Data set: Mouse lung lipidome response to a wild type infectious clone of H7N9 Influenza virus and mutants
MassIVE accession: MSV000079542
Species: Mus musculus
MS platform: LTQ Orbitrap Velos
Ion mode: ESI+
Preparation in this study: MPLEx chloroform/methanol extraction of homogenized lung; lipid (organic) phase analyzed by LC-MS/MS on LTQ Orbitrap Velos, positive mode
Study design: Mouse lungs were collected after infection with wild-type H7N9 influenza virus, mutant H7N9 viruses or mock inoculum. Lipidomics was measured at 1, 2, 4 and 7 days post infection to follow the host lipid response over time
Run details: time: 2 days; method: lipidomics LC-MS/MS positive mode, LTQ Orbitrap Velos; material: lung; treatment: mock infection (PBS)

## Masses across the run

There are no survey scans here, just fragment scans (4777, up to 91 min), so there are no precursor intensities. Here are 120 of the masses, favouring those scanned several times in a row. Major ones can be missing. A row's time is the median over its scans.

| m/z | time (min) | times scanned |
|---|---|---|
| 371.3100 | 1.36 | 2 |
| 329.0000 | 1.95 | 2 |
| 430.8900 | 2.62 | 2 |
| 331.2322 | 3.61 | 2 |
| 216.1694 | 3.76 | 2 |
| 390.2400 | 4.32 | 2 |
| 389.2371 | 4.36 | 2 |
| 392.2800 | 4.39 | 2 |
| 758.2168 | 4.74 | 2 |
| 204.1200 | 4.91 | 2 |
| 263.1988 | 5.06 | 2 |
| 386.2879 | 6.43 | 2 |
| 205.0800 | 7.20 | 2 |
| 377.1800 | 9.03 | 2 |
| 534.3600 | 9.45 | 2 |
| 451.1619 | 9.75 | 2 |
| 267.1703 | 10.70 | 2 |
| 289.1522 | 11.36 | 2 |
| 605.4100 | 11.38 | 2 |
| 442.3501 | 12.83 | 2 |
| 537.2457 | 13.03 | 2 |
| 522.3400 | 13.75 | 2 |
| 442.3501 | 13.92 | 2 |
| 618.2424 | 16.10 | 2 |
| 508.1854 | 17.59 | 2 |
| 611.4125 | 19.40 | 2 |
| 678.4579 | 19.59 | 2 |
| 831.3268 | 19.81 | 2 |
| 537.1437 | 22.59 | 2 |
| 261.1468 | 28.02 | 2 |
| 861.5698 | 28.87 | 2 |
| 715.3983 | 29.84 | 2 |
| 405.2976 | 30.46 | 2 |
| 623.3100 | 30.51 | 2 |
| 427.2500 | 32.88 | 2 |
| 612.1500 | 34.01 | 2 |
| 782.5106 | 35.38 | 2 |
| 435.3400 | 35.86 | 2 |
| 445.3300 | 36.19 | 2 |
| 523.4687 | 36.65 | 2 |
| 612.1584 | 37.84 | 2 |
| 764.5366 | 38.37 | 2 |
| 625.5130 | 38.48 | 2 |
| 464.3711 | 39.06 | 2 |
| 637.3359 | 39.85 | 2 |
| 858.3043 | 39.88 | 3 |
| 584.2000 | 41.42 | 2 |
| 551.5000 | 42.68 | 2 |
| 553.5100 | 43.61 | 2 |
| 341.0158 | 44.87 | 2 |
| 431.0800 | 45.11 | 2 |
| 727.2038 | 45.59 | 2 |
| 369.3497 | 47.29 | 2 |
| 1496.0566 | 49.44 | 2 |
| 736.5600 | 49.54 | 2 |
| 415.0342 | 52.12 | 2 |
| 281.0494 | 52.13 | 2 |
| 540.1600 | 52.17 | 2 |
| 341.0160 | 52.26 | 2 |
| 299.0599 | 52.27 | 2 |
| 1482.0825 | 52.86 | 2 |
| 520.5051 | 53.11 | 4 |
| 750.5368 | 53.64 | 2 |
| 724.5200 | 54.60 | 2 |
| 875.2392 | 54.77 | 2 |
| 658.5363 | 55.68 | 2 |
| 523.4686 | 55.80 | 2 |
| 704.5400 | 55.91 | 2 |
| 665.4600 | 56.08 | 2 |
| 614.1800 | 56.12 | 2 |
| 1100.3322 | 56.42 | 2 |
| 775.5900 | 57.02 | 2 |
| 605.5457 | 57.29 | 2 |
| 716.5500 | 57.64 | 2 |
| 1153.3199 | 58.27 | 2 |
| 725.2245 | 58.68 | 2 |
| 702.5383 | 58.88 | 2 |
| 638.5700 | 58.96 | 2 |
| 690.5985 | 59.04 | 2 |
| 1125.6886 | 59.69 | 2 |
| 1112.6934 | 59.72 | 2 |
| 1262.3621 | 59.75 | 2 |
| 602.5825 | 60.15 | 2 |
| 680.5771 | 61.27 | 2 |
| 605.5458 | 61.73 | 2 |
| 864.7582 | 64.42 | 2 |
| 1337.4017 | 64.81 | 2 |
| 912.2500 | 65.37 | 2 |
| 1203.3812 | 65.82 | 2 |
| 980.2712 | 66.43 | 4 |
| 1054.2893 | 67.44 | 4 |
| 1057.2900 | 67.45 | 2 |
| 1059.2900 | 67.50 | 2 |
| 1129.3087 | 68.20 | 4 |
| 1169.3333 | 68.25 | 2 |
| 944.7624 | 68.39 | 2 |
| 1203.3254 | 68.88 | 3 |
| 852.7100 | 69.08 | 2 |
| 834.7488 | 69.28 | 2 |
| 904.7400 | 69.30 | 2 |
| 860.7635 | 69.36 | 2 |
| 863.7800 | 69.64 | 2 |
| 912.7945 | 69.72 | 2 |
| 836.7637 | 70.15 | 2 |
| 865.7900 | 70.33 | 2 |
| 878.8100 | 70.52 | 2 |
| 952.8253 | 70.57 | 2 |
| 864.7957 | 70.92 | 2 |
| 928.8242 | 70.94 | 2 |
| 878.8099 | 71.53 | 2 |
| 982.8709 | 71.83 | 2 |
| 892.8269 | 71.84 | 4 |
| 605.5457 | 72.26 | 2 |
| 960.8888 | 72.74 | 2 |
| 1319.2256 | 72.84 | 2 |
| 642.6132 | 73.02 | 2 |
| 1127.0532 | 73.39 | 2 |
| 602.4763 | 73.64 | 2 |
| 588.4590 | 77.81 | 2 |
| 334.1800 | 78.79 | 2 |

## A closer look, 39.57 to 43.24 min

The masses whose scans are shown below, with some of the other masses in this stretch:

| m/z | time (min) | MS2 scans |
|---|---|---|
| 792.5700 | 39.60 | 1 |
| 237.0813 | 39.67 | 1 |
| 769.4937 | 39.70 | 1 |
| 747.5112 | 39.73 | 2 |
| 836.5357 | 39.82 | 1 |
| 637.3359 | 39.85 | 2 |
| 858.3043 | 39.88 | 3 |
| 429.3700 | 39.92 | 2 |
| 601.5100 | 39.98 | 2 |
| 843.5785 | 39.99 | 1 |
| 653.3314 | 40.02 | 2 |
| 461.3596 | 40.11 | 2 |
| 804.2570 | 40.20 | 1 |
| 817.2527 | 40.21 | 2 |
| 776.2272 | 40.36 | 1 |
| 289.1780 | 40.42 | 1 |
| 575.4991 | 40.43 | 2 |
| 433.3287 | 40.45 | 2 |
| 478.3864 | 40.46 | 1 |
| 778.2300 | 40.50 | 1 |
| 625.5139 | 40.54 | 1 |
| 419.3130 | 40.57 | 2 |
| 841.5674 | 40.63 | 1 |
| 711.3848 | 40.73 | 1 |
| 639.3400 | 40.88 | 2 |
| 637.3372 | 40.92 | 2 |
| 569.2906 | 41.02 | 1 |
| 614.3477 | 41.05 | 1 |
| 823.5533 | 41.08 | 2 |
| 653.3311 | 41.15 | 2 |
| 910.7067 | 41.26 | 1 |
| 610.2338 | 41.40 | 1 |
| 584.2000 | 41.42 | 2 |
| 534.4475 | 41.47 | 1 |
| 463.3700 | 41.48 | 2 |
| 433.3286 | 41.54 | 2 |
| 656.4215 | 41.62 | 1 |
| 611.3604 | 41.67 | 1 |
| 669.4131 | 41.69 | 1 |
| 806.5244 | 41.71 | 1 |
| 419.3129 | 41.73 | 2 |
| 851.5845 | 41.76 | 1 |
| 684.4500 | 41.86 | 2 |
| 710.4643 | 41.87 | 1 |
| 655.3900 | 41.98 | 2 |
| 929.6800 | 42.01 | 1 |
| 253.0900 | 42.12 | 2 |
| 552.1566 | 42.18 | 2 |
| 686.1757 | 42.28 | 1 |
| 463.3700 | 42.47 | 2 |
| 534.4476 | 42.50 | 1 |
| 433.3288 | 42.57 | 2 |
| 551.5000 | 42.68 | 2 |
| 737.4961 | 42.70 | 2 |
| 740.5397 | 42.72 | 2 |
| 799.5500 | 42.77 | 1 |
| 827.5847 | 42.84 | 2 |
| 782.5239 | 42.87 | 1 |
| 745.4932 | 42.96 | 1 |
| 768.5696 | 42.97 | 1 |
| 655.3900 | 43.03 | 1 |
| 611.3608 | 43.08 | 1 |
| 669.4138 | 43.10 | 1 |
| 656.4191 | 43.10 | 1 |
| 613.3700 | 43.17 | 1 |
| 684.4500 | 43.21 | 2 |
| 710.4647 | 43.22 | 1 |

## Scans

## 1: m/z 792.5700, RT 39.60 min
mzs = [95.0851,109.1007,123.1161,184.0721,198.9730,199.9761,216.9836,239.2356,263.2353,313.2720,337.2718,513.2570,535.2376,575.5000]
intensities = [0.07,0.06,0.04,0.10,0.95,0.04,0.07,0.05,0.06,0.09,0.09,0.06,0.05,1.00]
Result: Tentative composition C42H83NO10P+.
Peaks: 95.0851 C7H11+; 109.1007 C8H13+; 184.0721 C5H15NO4P+; 239.2356 C16H31O+; 263.2353 C18H31O+; 313.2720 C19H37O3+; 337.2718 C21H37O3+; 575.5000 C37H67O4+

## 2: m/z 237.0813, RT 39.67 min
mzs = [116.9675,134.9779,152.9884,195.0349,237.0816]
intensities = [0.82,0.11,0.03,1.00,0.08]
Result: Reads as inorganic or metal-containing ion.

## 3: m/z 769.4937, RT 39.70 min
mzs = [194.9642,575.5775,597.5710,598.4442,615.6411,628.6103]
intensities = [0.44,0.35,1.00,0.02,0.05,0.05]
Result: Tentative composition C40H75NaO10P+. Another ion of the same compound would help confirm this. Some main peaks are unassigned, so the spectrum may be mixed.

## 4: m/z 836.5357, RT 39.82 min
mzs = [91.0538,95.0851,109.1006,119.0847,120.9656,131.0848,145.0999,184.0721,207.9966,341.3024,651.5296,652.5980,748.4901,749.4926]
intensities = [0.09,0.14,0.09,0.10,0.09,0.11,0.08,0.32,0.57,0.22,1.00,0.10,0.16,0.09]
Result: Tentatively the lipid PS 40:6 (C46H78NO10P, [M+H]+).
Peaks: 91.0538 C7H7+; 95.0851 C7H11+; 109.1006 C8H13+; 119.0847 C9H11+; 131.0848 C10H11+; 145.0999 C11H13+; 184.0721 C5H15NO4P+; 341.3024 C21H41O3+; 652.5980 C44H78NO2+; 748.4901 C42H71NO8P+

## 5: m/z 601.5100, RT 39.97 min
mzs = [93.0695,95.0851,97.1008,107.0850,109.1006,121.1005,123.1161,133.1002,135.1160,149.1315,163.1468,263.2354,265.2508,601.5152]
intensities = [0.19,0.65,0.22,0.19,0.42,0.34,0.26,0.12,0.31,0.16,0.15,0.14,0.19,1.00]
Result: By mass alone: 163.1468 C12H19+, 149.1315 C11H17+, 135.1160 C10H15+, 133.1002 C10H13+, 123.1161 C9H15+, 121.1005 C9H13+, 109.1006 C8H13+, 107.0850 C8H11+, 97.1008 C7H13+, 95.0851 C7H11+, 93.0695 C7H9+.

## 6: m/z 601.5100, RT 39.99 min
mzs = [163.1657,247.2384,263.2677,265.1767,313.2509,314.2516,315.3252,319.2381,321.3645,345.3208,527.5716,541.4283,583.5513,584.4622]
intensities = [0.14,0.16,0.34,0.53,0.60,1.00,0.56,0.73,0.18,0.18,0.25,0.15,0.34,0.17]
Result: No annotation.

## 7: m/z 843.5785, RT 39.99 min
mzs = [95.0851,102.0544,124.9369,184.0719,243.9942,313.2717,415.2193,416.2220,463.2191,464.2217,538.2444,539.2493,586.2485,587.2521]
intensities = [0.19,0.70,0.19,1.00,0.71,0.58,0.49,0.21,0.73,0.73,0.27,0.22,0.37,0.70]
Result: By mass alone: 102.0544 C4H8NO2+, 95.0851 C7H11+.

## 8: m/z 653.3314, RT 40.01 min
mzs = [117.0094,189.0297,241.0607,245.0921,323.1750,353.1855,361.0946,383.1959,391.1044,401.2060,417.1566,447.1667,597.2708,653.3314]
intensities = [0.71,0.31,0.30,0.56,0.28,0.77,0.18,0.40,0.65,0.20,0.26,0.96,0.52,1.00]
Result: Tentative composition C34H55O8P2+.
Peaks: 189.0297 C7H10O4P+; 241.0607 C11H14O4P+; 245.0921 C11H18O4P+; 323.1750 C18H28O3P+; 353.1855 C19H30O4P+; 361.0946 C15H23O6P2+; 383.1959 C20H32O5P+; 391.1044 C16H25O7P2+; 417.1566 C19H31O6P2+; 447.1667 C20H33O7P2+; 597.2708 C30H47O8P2+; 653.3314 C34H55O8P2+ precursor

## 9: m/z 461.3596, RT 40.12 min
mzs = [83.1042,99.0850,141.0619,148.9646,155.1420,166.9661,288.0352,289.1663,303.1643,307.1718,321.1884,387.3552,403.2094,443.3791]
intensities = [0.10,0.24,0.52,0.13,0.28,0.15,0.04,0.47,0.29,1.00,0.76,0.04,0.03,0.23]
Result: The ion is C29H49O4+. This scan alone may not settle the call. Some main peaks are unassigned, so the spectrum may be mixed.

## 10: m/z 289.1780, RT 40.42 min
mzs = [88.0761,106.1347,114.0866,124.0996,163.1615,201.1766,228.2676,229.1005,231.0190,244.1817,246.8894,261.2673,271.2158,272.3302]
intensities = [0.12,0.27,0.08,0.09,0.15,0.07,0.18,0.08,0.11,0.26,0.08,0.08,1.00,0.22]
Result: Tentative composition C18H25O3+. This scan alone may not settle the call. Some main peaks are unassigned, so the spectrum may be mixed.

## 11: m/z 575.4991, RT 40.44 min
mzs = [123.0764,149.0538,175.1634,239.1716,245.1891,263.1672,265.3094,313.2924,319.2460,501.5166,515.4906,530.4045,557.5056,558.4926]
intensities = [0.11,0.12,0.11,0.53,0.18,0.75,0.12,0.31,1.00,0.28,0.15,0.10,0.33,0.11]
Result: The ion is C37H67O4+. This scan alone may not settle the call. Some main peaks are unassigned, so the spectrum may be mixed.

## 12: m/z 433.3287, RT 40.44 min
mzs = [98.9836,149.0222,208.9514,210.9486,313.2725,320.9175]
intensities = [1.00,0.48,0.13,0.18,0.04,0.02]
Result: Tentative composition C27H45O4+. Some main peaks are unassigned, so the spectrum may be mixed.

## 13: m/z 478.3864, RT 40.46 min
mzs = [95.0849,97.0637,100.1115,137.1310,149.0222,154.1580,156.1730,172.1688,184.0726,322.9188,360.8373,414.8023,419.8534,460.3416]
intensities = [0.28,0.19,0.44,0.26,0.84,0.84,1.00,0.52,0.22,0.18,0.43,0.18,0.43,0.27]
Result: Tentative composition C29H52NO4+.
Peaks: 95.0849 C7H11+; 97.0637 C6H9O+; 137.1310 C10H17+; 149.0222 C8H5O3+; 154.1580 C10H20N+; 156.1730 C10H22N+; 172.1688 C10H22NO+

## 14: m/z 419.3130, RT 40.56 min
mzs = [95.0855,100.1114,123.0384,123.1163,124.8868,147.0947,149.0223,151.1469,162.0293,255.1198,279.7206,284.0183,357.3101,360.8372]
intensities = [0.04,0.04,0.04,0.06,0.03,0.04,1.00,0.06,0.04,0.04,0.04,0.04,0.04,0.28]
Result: Likely formula C26H42O4 ([M+H]+, ion C26H43O4+). This scan alone may not settle the call.
Structure candidates for C26H42O4 [M+H]+, most likely first: Diisononyl phthalate, CC(C)CCCCCCOC(=O)c1ccccc1C(=O)OCCCCCCC(C)C (7%); Octyl decyl phthalate, CCCCCCCCCCOC(=O)c1ccccc1C(=O)OCCCCCCCC (5%); 1-O-dodecyl 2-O-(4-methylpentyl) benzene-1,2-dicarboxylate, CCCCCCCCCCCCOC(=O)c1ccccc1C(=O)OCCCC(C)C (3%); Dinonyl phthalate, CCCCCCCCCOC(=O)c1ccccc1C(=O)OCCCCCCCCC (3%); Di(2-nonyl) phthalate, CCCCCCCC(C)OC(=O)c1ccccc1C(=O)OC(C)CCCCCCC (3%); something else (79%)
Peaks: 95.0855 C7H11+; 123.1163 C9H15+; 149.0223 C8H5O3+; 151.1469 C11H19+

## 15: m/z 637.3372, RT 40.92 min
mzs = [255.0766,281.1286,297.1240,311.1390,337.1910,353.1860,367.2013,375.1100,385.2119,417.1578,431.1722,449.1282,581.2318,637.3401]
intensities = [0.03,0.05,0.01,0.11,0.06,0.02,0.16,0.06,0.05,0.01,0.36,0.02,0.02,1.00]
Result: Ranked ion formulas (unconfirmed): C34H55O7P2+, score 0.42.

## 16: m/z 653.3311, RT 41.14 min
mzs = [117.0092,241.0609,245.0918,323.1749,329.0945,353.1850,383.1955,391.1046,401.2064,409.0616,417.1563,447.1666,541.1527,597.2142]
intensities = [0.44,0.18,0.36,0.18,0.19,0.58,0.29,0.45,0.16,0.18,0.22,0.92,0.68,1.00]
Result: Unassigned.

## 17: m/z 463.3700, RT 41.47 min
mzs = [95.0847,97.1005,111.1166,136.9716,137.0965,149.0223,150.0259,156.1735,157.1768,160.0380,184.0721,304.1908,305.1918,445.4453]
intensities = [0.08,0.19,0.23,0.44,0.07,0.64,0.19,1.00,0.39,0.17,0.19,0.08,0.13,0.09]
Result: By mass alone: 156.1735 C10H22N+, 111.1166 C8H15+, 97.1005 C7H13+, 95.0847 C7H11+.

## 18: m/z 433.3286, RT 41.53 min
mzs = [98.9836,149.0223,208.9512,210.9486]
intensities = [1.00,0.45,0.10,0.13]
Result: Tentative composition C27H45O4+. Some main peaks are unassigned, so the spectrum may be mixed.

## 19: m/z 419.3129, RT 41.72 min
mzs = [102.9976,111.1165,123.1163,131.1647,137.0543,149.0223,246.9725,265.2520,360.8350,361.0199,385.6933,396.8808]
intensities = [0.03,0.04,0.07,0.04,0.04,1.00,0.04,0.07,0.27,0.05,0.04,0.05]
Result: Likely formula C26H42O4 ([M+H]+, ion C26H43O4+). This scan alone may not settle the call.
Peaks: 111.1165 C8H15+; 123.1163 C9H15+; 149.0223 C8H5O3+; 265.2520 C18H33O+

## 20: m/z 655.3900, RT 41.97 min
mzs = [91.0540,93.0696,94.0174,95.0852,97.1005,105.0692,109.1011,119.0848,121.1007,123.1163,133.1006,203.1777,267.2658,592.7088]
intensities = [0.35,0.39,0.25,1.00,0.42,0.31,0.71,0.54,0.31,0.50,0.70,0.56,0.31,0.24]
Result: By mass alone: 133.1006 C10H13+, 123.1163 C9H15+, 121.1007 C9H13+, 119.0848 C9H11+, 109.1011 C8H13+, 105.0692 C8H9+, 97.1005 C7H13+, 95.0852 C7H11+, 93.0696 C7H9+, 91.0540 C7H7+. Ranked ion formulas (unconfirmed): C37H55N2O8+, score 0.11.

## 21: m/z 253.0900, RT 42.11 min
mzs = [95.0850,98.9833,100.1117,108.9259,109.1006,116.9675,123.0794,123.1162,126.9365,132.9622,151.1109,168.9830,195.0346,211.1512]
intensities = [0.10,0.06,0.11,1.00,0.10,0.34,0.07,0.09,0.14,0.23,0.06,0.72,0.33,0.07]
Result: By mass alone: 151.1109 C10H15O+, 123.1162 C9H15+, 123.0794 C8H11O+, 109.1006 C8H13+, 95.0850 C7H11+.

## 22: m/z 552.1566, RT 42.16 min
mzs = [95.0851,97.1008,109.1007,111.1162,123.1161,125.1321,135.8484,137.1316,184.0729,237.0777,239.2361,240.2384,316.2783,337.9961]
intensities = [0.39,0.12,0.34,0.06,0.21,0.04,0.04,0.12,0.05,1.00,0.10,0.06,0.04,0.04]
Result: By mass alone: 137.1316 C10H17+, 123.1161 C9H15+, 111.1162 C8H15+, 109.1007 C8H13+, 97.1008 C7H13+, 95.0851 C7H11+. Ranked ion formulas (unconfirmed): C20H31N3O13P+, score 0.13.

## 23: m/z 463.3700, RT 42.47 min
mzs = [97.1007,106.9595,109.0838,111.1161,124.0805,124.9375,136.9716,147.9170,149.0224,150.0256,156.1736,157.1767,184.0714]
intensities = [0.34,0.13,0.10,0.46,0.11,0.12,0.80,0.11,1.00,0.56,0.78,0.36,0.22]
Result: By mass alone: 156.1736 C10H22N+, 111.1161 C8H15+, 97.1007 C7H13+.

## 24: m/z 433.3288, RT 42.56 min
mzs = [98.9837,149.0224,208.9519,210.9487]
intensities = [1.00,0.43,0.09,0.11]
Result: Tentative composition C27H45O4+. Some main peaks are unassigned, so the spectrum may be mixed.

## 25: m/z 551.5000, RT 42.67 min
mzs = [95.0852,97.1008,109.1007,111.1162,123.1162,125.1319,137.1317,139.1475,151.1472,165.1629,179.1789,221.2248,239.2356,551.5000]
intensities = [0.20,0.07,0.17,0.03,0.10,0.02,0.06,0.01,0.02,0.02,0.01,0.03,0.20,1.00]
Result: The ion is C35H67O4+.
Peaks: 95.0852 C7H11+; 97.1008 C7H13+; 109.1007 C8H13+; 111.1162 C8H15+; 123.1162 C9H15+; 125.1319 C9H17+; 137.1317 C10H17+; 151.1472 C11H19+; 165.1629 C12H21+; 221.2248 C16H29+; 239.2356 C16H31O+; 551.5000 C35H67O4+ precursor

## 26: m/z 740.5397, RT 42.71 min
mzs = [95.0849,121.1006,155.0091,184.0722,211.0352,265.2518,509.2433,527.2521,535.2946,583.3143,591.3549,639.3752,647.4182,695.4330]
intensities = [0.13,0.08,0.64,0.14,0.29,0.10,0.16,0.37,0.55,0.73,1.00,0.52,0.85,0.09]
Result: Tentative composition C38H79NO10P+. Another ion of the same compound would help confirm this. Some main peaks are unassigned, so the spectrum may be mixed.

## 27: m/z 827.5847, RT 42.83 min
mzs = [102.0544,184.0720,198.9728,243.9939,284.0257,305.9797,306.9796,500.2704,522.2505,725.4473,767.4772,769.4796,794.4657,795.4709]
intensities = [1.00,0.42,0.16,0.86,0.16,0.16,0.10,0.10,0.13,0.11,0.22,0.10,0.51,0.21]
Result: By mass alone: 102.0544 C4H8NO2+.

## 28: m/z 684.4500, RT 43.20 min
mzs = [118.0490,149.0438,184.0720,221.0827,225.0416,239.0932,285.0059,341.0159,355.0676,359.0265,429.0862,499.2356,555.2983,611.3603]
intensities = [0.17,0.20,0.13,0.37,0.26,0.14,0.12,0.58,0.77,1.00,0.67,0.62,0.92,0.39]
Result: By mass alone: 149.0438 C5H9O5+, 118.0490 C4H8NO3+.

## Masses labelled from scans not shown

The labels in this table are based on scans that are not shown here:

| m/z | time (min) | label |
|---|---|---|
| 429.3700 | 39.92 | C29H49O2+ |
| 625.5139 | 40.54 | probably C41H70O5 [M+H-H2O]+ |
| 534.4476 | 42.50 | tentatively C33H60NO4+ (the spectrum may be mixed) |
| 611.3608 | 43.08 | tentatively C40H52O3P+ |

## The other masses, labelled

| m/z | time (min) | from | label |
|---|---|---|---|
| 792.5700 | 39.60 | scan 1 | tentatively C42H83NO10P+ |
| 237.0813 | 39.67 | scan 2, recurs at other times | probably an inorganic or metal-containing ion (perhaps background, or a peak's tail) |
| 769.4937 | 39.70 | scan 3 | tentatively C40H75NaO10P+ (the spectrum may be mixed) |
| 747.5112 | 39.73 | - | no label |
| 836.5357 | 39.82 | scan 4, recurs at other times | tentatively PS 40:6, C46H78NO10P [M+H]+ (perhaps background, or a peak's tail) |
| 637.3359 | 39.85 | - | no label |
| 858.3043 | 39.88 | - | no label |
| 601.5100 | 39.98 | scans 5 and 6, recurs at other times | no label (perhaps background, or a peak's tail) |
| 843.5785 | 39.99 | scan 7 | no label |
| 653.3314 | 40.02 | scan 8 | tentatively C34H55O8P2+ |
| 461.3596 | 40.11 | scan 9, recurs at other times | probably C29H49O4+ (the spectrum may be mixed) (perhaps background, or a peak's tail) |
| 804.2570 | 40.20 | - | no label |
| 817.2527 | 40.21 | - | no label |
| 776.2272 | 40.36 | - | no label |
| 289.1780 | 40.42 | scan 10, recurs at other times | tentatively C18H25O3+ (the spectrum may be mixed) (perhaps background, or a peak's tail) |
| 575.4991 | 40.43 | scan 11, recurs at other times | probably C37H67O4+ (the spectrum may be mixed) (perhaps background, or a peak's tail) |
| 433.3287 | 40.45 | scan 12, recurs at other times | tentatively C27H45O4+ (the spectrum may be mixed) (perhaps background, or a peak's tail) |
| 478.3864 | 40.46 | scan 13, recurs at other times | tentatively C29H52NO4+ (perhaps background, or a peak's tail) |
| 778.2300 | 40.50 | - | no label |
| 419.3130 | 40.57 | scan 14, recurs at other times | probably C26H42O4 [M+H]+ (perhaps background, or a peak's tail) |
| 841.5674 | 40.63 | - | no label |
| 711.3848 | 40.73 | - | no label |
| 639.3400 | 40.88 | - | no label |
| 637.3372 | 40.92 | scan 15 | no label |
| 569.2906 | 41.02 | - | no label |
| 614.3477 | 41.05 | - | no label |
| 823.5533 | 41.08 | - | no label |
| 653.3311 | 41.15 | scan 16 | no label |
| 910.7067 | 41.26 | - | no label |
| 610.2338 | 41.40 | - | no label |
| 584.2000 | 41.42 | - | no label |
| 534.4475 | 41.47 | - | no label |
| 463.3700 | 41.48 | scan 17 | no label |
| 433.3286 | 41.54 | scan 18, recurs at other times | tentatively C27H45O4+ (the spectrum may be mixed) (perhaps background, or a peak's tail) |
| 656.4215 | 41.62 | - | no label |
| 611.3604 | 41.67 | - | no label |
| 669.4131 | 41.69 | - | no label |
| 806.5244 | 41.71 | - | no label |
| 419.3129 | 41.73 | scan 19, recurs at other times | probably C26H42O4 [M+H]+ (perhaps background, or a peak's tail) |
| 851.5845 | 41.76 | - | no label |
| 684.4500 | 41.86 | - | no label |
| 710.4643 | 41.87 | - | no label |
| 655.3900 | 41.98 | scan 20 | no label |
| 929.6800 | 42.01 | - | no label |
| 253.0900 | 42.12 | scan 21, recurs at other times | no label (perhaps background, or a peak's tail) |
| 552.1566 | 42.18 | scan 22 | no label |
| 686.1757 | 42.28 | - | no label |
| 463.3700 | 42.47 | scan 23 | no label |
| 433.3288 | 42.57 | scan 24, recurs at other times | tentatively C27H45O4+ (the spectrum may be mixed) (perhaps background, or a peak's tail) |
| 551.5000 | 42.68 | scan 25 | C35H67O4+ |
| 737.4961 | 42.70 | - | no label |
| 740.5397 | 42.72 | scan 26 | tentatively C38H79NO10P+ (the spectrum may be mixed) |
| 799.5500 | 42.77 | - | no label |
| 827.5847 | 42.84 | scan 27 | no label |
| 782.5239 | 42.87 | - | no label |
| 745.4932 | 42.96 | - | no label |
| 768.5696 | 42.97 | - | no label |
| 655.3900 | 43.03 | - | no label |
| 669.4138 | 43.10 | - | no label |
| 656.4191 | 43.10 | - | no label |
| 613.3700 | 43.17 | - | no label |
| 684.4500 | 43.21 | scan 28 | no label |
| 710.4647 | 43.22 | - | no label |